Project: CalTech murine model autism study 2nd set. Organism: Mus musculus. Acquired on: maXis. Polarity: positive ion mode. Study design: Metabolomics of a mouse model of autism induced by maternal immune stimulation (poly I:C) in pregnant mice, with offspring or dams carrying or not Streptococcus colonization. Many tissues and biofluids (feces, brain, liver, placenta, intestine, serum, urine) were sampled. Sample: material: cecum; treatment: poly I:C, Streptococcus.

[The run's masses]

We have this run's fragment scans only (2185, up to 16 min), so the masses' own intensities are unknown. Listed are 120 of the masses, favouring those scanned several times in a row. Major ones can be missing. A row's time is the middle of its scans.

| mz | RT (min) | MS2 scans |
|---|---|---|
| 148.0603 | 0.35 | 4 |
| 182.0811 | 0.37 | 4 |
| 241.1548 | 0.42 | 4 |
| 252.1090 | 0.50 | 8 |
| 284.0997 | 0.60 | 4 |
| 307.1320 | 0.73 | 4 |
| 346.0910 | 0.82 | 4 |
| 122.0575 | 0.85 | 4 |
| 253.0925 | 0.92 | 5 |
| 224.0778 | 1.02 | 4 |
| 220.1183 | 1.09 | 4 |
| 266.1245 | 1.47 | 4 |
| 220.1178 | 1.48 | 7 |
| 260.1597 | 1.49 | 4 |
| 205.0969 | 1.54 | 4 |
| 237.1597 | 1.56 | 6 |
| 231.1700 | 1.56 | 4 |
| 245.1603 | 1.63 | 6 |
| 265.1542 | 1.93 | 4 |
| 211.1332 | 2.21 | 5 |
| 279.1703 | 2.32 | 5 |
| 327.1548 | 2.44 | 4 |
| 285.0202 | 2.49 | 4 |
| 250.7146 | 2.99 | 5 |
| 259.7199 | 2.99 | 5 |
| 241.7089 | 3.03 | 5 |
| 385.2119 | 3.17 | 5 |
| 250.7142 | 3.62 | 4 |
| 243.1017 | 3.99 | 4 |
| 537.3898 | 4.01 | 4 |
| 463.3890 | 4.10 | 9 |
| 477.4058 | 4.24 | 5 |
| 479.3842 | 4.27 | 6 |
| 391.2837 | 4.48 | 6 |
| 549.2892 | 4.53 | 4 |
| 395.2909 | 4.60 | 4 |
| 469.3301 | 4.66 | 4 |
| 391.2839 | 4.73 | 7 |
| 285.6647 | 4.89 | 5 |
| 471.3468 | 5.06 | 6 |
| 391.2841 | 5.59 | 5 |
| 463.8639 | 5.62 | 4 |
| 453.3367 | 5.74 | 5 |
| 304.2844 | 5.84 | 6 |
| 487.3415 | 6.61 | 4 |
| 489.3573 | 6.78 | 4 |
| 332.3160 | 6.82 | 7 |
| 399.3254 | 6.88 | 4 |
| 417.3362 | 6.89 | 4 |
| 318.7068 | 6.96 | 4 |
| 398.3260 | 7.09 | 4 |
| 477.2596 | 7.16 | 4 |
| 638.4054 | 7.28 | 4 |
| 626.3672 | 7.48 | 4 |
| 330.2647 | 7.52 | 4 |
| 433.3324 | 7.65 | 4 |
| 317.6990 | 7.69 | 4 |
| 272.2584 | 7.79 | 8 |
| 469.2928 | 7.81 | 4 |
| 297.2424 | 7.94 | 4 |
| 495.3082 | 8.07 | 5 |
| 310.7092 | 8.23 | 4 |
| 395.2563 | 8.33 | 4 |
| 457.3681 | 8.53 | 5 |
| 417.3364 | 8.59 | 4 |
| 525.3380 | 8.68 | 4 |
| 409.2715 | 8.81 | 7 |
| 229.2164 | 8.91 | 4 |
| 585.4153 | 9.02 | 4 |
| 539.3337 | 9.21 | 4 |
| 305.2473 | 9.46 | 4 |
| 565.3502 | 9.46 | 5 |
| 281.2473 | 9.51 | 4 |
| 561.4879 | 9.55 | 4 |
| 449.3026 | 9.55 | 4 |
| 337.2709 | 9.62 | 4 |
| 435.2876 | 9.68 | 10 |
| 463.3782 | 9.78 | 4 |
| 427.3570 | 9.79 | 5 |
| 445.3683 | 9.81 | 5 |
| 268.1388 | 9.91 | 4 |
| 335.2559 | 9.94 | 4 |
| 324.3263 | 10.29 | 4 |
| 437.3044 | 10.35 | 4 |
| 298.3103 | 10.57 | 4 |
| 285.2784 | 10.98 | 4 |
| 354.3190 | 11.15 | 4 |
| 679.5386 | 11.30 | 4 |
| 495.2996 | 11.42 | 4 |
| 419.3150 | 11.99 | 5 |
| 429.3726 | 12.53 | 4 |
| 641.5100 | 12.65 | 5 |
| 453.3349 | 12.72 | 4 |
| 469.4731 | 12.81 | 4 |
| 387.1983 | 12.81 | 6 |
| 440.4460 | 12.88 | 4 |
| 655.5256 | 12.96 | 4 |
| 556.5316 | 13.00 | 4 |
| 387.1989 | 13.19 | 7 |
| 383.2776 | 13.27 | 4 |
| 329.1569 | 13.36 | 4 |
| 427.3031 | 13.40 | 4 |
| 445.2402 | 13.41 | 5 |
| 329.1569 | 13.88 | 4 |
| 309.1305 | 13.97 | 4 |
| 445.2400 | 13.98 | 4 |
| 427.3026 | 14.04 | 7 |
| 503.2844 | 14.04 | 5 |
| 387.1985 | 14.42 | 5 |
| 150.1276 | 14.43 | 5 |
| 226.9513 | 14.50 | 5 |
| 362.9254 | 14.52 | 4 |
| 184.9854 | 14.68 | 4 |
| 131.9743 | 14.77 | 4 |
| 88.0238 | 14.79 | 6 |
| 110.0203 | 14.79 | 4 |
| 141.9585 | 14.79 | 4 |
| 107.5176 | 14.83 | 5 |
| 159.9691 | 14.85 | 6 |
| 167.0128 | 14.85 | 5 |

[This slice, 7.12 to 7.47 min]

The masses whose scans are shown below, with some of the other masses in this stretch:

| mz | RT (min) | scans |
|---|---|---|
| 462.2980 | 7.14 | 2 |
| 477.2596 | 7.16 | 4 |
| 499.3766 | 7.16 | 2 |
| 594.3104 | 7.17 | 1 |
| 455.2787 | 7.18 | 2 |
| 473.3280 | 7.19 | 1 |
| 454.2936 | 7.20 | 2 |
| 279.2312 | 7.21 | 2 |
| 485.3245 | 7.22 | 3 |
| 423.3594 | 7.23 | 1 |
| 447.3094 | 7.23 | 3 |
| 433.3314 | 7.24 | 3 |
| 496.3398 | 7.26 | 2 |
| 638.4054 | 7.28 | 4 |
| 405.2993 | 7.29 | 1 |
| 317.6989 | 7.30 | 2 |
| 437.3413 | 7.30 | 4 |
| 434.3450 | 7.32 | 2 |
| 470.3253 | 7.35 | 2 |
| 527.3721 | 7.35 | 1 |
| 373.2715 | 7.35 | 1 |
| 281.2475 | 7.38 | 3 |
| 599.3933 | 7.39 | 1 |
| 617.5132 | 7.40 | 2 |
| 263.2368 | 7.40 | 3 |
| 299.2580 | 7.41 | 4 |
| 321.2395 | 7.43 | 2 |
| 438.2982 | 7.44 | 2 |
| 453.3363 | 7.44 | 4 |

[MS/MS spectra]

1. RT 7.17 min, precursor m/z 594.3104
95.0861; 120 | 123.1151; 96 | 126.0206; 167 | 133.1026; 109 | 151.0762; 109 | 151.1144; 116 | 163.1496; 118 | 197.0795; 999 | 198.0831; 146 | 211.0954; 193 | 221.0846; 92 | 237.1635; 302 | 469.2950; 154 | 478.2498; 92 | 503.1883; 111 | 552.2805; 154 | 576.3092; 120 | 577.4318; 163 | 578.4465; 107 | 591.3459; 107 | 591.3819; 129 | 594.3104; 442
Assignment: Small ions: 163.1496 C12H19+, 133.1026 C10H13+, 95.0861 C7H11+.

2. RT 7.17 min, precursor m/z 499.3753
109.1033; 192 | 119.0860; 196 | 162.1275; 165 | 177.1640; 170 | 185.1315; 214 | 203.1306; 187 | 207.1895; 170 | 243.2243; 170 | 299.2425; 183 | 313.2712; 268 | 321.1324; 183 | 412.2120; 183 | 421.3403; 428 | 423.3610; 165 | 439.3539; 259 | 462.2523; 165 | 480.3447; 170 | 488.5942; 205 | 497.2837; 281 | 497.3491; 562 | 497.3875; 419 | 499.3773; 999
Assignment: Mass differences fit C2H4O2 to 439.3539. Small ions: 119.0860 C9H11+.

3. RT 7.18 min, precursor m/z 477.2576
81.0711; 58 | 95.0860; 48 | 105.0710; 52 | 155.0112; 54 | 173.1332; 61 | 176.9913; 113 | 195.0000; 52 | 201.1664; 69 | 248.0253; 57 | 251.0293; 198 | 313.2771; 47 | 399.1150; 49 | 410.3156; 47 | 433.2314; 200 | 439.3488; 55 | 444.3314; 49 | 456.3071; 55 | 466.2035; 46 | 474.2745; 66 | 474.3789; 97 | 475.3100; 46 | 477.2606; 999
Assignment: Best ion formula, uncertain: C21H43NaO8P+. This ion alone may not settle the call.

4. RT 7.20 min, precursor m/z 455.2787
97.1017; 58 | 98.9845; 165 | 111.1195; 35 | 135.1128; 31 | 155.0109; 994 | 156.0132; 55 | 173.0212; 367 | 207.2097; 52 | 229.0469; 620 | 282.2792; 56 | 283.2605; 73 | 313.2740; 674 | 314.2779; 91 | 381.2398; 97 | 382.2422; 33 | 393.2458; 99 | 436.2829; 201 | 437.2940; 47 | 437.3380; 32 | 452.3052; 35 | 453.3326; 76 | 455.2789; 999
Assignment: A weak lead: LPG O-15:1, C21H43O8P, [M+H]+. Estimated probability 0.64.
Peak assignments: 97.1017 C7H13+; 98.9845 H4O4P+; 155.0109 C3H8O5P+; 173.0212 C3H10O6P+; 207.2097 C15H27+; 229.0469 C6H14O7P+; 313.2740 C19H37O3+; 381.2398 C18H38O6P+; 455.2789 precursor

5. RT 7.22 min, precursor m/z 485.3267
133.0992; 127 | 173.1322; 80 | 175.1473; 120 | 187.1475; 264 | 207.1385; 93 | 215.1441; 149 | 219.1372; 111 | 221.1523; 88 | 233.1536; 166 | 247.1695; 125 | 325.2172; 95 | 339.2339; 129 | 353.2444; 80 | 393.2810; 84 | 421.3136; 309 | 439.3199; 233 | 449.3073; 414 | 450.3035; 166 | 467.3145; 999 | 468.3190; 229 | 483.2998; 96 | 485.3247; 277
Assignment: The ion is C30H45O5+. Estimated probability 0.99.
Peak assignments: 173.1322 C13H17+; 175.1473 C13H19+; 187.1475 C14H19+; 207.1385 C13H19O2+; 215.1441 C15H19O+; 219.1372 C14H19O2+; 221.1523 C14H21O2+; 233.1536 C15H21O2+; 247.1695 C16H23O2+; 325.2172 C22H29O2+; 339.2339 C23H31O2+; 393.2810 C27H37O2+; 421.3136 C29H41O2+; 439.3199 C29H43O3+; 449.3073 C30H41O3+; 467.3145 C30H43O4+; 485.3247 precursor

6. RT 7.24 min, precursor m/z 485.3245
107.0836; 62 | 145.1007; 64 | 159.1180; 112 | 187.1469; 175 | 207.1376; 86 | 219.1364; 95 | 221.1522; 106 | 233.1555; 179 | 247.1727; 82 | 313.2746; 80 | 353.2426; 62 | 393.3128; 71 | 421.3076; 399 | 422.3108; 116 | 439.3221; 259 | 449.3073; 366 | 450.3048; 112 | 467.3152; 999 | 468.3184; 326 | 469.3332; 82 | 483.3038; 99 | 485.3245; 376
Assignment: The ion is C30H45O5+. Estimated probability 0.91.
Peak assignments: 145.1007 C11H13+; 159.1180 C12H15+; 207.1376 C13H19O2+; 233.1555 C15H21O2+; 313.2746 C19H37O3+; 393.3128 C28H41O+; 421.3076 C29H41O2+; 439.3221 C29H43O3+; 449.3073 C30H41O3+; 467.3152 C30H43O4+; 485.3245 precursor

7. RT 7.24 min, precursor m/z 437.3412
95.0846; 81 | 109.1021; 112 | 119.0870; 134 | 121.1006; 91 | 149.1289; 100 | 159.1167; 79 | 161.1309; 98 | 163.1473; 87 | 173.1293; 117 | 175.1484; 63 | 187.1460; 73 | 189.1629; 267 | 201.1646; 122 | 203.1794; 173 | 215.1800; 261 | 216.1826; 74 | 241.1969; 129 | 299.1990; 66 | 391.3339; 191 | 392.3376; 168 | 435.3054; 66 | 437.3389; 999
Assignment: The ion is C30H45O2+. Estimated probability 1.00. Likely class: Prenol lipids.
Peak assignments: 95.0846 C7H11+; 109.1021 C8H13+; 121.1006 C9H13+; 159.1167 C12H15+; 163.1473 C12H19+; 175.1484 C13H19+; 189.1629 C14H21+; 201.1646 C15H21+; 203.1794 C15H23+; 215.1800 C16H23+; 241.1969 C18H25+; 299.1990 C20H27O2+; 391.3339 C29H43+

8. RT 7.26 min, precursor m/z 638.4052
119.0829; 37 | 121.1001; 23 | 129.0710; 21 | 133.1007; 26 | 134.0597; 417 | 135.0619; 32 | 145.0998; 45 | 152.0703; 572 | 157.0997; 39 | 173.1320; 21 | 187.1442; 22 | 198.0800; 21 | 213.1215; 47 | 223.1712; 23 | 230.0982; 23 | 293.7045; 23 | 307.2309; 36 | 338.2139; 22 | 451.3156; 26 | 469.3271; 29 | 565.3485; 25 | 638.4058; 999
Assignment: Likely formula C38H55NO7 ([M+H]+, ion C38H56NO7+). Estimated probability 0.92. Likely class: Prenol lipids.
Candidates for C38H55NO7 [M+H]+, with the chance of each: CNc1ccccc1C(=O)OC1CC2(C)C(O)CC3(C)C(C(=O)CC4C5(C)CCC(O)C(C)(CO)C5CCC43C)C2CC1(C)C=O 44%; CNc1ccccc1C(=O)OC1CC2(C)C(O)CC3(C)C4(C)CCC5C(C)(CO)C(O)CCC5(C)C4CC4OC43C2CC1(C)C=O 18%; something else 38%
Peak assignments: 121.1001 C9H13+; 133.1007 C10H13+; 134.0597 C8H8NO+; 152.0703 C8H10NO2+; 638.4058 precursor

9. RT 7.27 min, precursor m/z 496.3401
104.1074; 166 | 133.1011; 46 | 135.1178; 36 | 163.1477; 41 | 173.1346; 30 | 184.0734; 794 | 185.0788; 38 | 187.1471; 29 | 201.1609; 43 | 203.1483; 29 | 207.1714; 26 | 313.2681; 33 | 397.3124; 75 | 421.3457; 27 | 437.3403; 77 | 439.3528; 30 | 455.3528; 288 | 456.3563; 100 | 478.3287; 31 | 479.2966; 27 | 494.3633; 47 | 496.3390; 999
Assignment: Fragments are those of a lysophosphatidylcholine. Mass fits LPC 16:0, C24H50NO7P, as [M+H]+.
Peak assignments: 104.1074 C5H14NO+; 133.1011 C10H13+; 135.1178 C10H15+; 163.1477 C12H19+; 184.0734 C5H15NO4P+; 437.3403 C23H50O5P+; 496.3390 precursor

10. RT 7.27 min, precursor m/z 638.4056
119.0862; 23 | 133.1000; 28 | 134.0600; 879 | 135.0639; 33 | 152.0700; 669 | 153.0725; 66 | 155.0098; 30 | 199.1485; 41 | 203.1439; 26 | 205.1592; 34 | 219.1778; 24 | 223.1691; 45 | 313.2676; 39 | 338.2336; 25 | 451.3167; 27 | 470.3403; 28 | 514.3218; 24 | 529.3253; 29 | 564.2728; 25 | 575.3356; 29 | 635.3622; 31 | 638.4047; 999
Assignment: Likely formula C38H55NO7 ([M+H]+, ion C38H56NO7+). Estimated probability 0.94. Likely class: Prenol lipids.
Candidates for C38H55NO7 [M+H]+, with the chance of each: CNc1ccccc1C(=O)OC1CC2(C)C(O)CC3(C)C(C(=O)CC4C5(C)CCC(O)C(C)(CO)C5CCC43C)C2CC1(C)C=O 44%; CNc1ccccc1C(=O)OC1CC2(C)C(O)CC3(C)C4(C)CCC5C(C)(CO)C(O)CCC5(C)C4CC4OC43C2CC1(C)C=O 18%; something else 38%
Peak assignments: 134.0600 C8H8NO+; 152.0700 C8H10NO2+; 199.1485 C15H19+; 223.1691 C14H23O2+; 638.4047 precursor

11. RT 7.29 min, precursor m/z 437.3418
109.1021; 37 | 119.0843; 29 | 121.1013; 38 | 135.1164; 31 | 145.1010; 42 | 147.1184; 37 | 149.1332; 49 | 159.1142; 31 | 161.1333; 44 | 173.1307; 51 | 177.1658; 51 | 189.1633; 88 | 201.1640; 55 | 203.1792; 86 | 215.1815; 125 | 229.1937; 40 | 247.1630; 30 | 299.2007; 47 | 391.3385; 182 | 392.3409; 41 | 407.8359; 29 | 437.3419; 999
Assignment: The ion is C30H45O2+. Estimated probability 1.00.
Peak assignments: 109.1021 C8H13+; 121.1013 C9H13+; 135.1164 C10H15+; 145.1010 C11H13+; 149.1332 C11H17+; 161.1333 C12H17+; 189.1633 C14H21+; 201.1640 C15H21+; 203.1792 C15H23+; 215.1815 C16H23+; 229.1937 C17H25+; 299.2007 C20H27O2+; 391.3385 C29H43+; 437.3419 precursor

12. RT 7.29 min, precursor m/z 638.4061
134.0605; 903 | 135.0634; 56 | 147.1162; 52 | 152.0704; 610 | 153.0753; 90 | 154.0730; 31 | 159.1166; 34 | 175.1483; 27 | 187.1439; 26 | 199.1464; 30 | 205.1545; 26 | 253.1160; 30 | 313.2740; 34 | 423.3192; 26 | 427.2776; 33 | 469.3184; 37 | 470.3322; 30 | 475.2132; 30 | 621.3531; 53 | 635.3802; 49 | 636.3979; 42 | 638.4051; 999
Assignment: Likely formula C38H55NO7 ([M+H]+, ion C38H56NO7+). Estimated probability 0.92. Likely class: Prenol lipids.
Candidates for C38H55NO7 [M+H]+, with the chance of each: CNc1ccccc1C(=O)OC1CC2(C)C(O)CC3(C)C(C(=O)CC4C5(C)CCC(O)C(C)(CO)C5CCC43C)C2CC1(C)C=O 44%; CNc1ccccc1C(=O)OC1CC2(C)C(O)CC3(C)C4(C)CCC5C(C)(CO)C(O)CCC5(C)C4CC4OC43C2CC1(C)C=O 18%; something else 38%
Peak assignments: 134.0605 C8H8NO+; 147.1162 C11H15+; 152.0704 C8H10NO2+; 469.3184 C26H45O7+

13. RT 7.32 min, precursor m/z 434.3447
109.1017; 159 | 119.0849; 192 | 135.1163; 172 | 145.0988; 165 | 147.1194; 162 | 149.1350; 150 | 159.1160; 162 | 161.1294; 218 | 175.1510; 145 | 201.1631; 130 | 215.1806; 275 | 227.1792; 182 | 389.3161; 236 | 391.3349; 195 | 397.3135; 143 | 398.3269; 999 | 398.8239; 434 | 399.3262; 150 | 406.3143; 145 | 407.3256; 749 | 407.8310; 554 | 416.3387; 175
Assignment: Mass differences fit C2H4 to 406.3143. Small ions: 109.1017 C8H13+.

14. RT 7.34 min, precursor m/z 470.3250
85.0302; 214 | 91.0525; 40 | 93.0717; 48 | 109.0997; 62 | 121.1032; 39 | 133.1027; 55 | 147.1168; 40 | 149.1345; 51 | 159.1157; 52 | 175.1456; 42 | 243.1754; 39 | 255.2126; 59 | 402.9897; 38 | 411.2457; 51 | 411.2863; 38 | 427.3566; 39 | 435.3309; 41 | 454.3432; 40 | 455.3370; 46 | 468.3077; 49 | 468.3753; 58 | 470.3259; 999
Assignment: The ion is C27H45NNaO4+. This ion alone may not settle the call.

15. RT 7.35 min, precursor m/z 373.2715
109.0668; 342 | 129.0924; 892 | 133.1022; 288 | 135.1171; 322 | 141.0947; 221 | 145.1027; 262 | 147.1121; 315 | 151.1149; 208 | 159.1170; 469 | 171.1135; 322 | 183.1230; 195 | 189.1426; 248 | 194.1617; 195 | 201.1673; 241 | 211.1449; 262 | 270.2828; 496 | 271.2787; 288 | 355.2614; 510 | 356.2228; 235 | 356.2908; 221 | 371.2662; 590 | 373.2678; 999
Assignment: Mass differences fit H2O to 355.2614. Small ions: 159.1170 C12H15+, 147.1121 C6H15N2O2+, 145.1027 C11H13+, 135.1171 C10H15+, 133.1022 C10H13+, 129.0924 C7H13O2+.

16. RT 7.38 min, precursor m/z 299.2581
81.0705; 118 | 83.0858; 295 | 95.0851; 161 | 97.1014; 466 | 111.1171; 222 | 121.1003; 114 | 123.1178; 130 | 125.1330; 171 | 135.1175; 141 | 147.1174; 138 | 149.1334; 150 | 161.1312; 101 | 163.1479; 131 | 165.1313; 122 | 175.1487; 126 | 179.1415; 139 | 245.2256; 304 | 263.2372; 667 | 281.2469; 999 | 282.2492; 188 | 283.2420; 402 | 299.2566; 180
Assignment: The ion is C18H35O3+. Estimated probability 1.00.
Peak assignments: 81.0705 C6H9+; 83.0858 C6H11+; 95.0851 C7H11+; 97.1014 C7H13+; 111.1171 C8H15+; 121.1003 C9H13+; 123.1178 C9H15+; 125.1330 C9H17+; 135.1175 C10H15+; 147.1174 C11H15+; 149.1334 C11H17+; 163.1479 C12H19+; 245.2256 C18H29+; 263.2372 C18H31O+; 281.2469 C18H33O2+; 299.2566 precursor

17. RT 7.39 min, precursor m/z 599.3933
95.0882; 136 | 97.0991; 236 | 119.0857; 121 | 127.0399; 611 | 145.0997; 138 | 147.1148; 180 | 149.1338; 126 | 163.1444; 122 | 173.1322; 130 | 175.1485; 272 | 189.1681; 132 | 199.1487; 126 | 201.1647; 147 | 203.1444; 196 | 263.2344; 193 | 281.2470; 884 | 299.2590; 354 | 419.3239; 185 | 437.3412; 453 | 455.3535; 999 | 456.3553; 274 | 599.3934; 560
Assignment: Best ion formula, uncertain: C36H55O7+. Estimated probability 0.82.
Peak assignments: 119.0857 C9H11+; 127.0399 C6H7O3+; 149.1338 C11H17+; 173.1322 C13H17+; 175.1485 C13H19+; 199.1487 C15H19+; 201.1647 C15H21+; 203.1444 C14H19O+; 281.2470 C18H33O2+; 299.2590 C18H35O3+; 437.3412 C30H45O2+; 455.3535 C30H47O3+; 599.3934 precursor

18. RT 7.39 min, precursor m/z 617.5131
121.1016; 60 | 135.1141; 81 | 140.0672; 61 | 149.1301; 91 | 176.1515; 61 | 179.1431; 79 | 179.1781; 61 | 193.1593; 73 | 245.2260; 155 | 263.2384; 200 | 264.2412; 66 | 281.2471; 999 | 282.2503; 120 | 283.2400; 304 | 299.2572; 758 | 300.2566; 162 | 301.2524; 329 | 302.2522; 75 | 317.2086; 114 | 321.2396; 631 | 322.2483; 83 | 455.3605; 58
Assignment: Small ions: 121.1016 C9H13+.

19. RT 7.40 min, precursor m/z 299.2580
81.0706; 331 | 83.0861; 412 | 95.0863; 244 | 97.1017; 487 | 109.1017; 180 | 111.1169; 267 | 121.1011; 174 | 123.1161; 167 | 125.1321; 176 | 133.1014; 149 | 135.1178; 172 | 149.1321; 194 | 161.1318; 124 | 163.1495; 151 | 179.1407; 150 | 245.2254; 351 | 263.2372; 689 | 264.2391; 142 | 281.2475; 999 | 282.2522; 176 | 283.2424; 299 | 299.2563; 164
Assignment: The ion is C18H35O3+. Estimated probability 1.00.
Peak assignments: 81.0706 C6H9+; 83.0861 C6H11+; 95.0863 C7H11+; 97.1017 C7H13+; 109.1017 C8H13+; 111.1169 C8H15+; 121.1011 C9H13+; 123.1161 C9H15+; 125.1321 C9H17+; 133.1014 C10H13+; 135.1178 C10H15+; 149.1321 C11H17+; 161.1318 C12H17+; 163.1495 C12H19+; 245.2254 C18H29+; 263.2372 C18H31O+; 281.2475 C18H33O2+; 299.2563 precursor

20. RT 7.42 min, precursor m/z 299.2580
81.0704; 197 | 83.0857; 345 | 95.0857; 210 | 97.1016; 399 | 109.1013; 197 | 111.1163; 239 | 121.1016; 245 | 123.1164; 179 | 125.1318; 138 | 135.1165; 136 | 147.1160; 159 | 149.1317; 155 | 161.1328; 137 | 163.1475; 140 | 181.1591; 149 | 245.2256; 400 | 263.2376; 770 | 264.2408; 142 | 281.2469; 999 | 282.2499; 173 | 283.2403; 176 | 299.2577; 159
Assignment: The ion is C18H35O3+. Estimated probability 1.00.
Peak assignments: 81.0704 C6H9+; 83.0857 C6H11+; 95.0857 C7H11+; 97.1016 C7H13+; 109.1013 C8H13+; 111.1163 C8H15+; 121.1016 C9H13+; 123.1164 C9H15+; 125.1318 C9H17+; 135.1165 C10H15+; 147.1160 C11H15+; 149.1317 C11H17+; 161.1328 C12H17+; 163.1475 C12H19+; 181.1591 C12H21O+; 245.2256 C18H29+; 263.2376 C18H31O+; 281.2469 C18H33O2+; 299.2577 precursor

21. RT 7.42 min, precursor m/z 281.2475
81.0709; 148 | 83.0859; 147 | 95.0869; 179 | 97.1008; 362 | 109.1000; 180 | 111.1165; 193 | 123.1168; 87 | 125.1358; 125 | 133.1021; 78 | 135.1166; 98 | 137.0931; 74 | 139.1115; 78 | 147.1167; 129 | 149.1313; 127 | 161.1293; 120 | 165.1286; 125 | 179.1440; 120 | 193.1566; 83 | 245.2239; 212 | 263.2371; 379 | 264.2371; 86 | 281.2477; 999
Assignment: The ion is C18H33O2+. Estimated probability 1.00. Likely class: Fatty Acyls.
Peak assignments: 81.0709 C6H9+; 83.0859 C6H11+; 95.0869 C7H11+; 97.1008 C7H13+; 111.1165 C8H15+; 123.1168 C9H15+; 133.1021 C10H13+; 135.1166 C10H15+; 139.1115 C9H15O+; 147.1167 C11H15+; 165.1286 C11H17O+; 179.1440 C12H19O+; 263.2371 C18H31O+; 281.2477 precursor

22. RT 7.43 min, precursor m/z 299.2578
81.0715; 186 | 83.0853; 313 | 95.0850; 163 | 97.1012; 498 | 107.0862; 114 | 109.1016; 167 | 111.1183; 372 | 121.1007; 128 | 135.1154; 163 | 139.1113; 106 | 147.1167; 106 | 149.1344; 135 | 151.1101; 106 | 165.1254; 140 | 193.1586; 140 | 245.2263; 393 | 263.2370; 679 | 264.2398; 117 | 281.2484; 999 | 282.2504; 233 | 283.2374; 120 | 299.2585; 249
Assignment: The ion is C18H35O3+. Estimated probability 1.00.
Peak assignments: 83.0853 C6H11+; 95.0850 C7H11+; 97.1012 C7H13+; 107.0862 C8H11+; 109.1016 C8H13+; 121.1007 C9H13+; 139.1113 C9H15O+; 147.1167 C11H15+; 245.2263 C18H29+; 263.2370 C18H31O+; 281.2484 C18H33O2+; 299.2585 precursor

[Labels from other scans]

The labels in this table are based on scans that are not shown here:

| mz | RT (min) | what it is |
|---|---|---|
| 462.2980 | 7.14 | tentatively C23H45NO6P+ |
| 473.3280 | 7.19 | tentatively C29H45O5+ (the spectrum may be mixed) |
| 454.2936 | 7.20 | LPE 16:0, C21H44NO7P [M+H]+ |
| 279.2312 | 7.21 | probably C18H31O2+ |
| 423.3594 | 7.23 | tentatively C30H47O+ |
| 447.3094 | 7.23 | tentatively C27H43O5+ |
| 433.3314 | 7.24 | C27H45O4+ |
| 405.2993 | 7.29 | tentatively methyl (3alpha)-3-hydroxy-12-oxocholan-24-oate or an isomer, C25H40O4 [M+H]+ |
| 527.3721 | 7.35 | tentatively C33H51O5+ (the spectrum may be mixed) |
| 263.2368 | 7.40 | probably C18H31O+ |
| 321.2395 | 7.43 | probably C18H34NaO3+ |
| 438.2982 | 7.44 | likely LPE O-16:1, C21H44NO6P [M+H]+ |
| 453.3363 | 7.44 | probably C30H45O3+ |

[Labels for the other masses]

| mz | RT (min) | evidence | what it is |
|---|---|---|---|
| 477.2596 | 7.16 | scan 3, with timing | probably [M+Na]+ of the molecule that gives 455.2787 (tentatively LPG O-15:1) |
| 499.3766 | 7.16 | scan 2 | no label |
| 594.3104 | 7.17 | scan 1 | no label |
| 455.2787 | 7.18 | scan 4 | tentatively LPG O-15:1, C21H43O8P [M+H]+ |
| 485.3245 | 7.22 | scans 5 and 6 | C30H45O5+ |
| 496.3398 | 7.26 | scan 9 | LPC 16:0, C24H50NO7P [M+H]+ |
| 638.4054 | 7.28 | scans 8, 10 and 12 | probably C38H55NO7 [M+H]+ |
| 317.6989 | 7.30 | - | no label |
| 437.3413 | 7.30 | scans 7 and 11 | C30H45O2+ |
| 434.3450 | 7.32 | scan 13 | no label |
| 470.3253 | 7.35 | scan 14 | probably C27H45NNaO4+ |
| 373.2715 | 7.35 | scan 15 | no label |
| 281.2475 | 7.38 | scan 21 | C18H33O2+ |
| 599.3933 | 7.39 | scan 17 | tentatively C36H55O7+ |
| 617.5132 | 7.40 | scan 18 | no label |
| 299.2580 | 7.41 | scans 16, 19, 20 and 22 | C18H35O3+ |

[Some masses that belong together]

- At 7.18 min, 2 masses probably come from one molecule, tentatively LPG O-15:1 (C21H43O8P): 455.2787 [M+H]+ and 477.2596 [M+Na]+.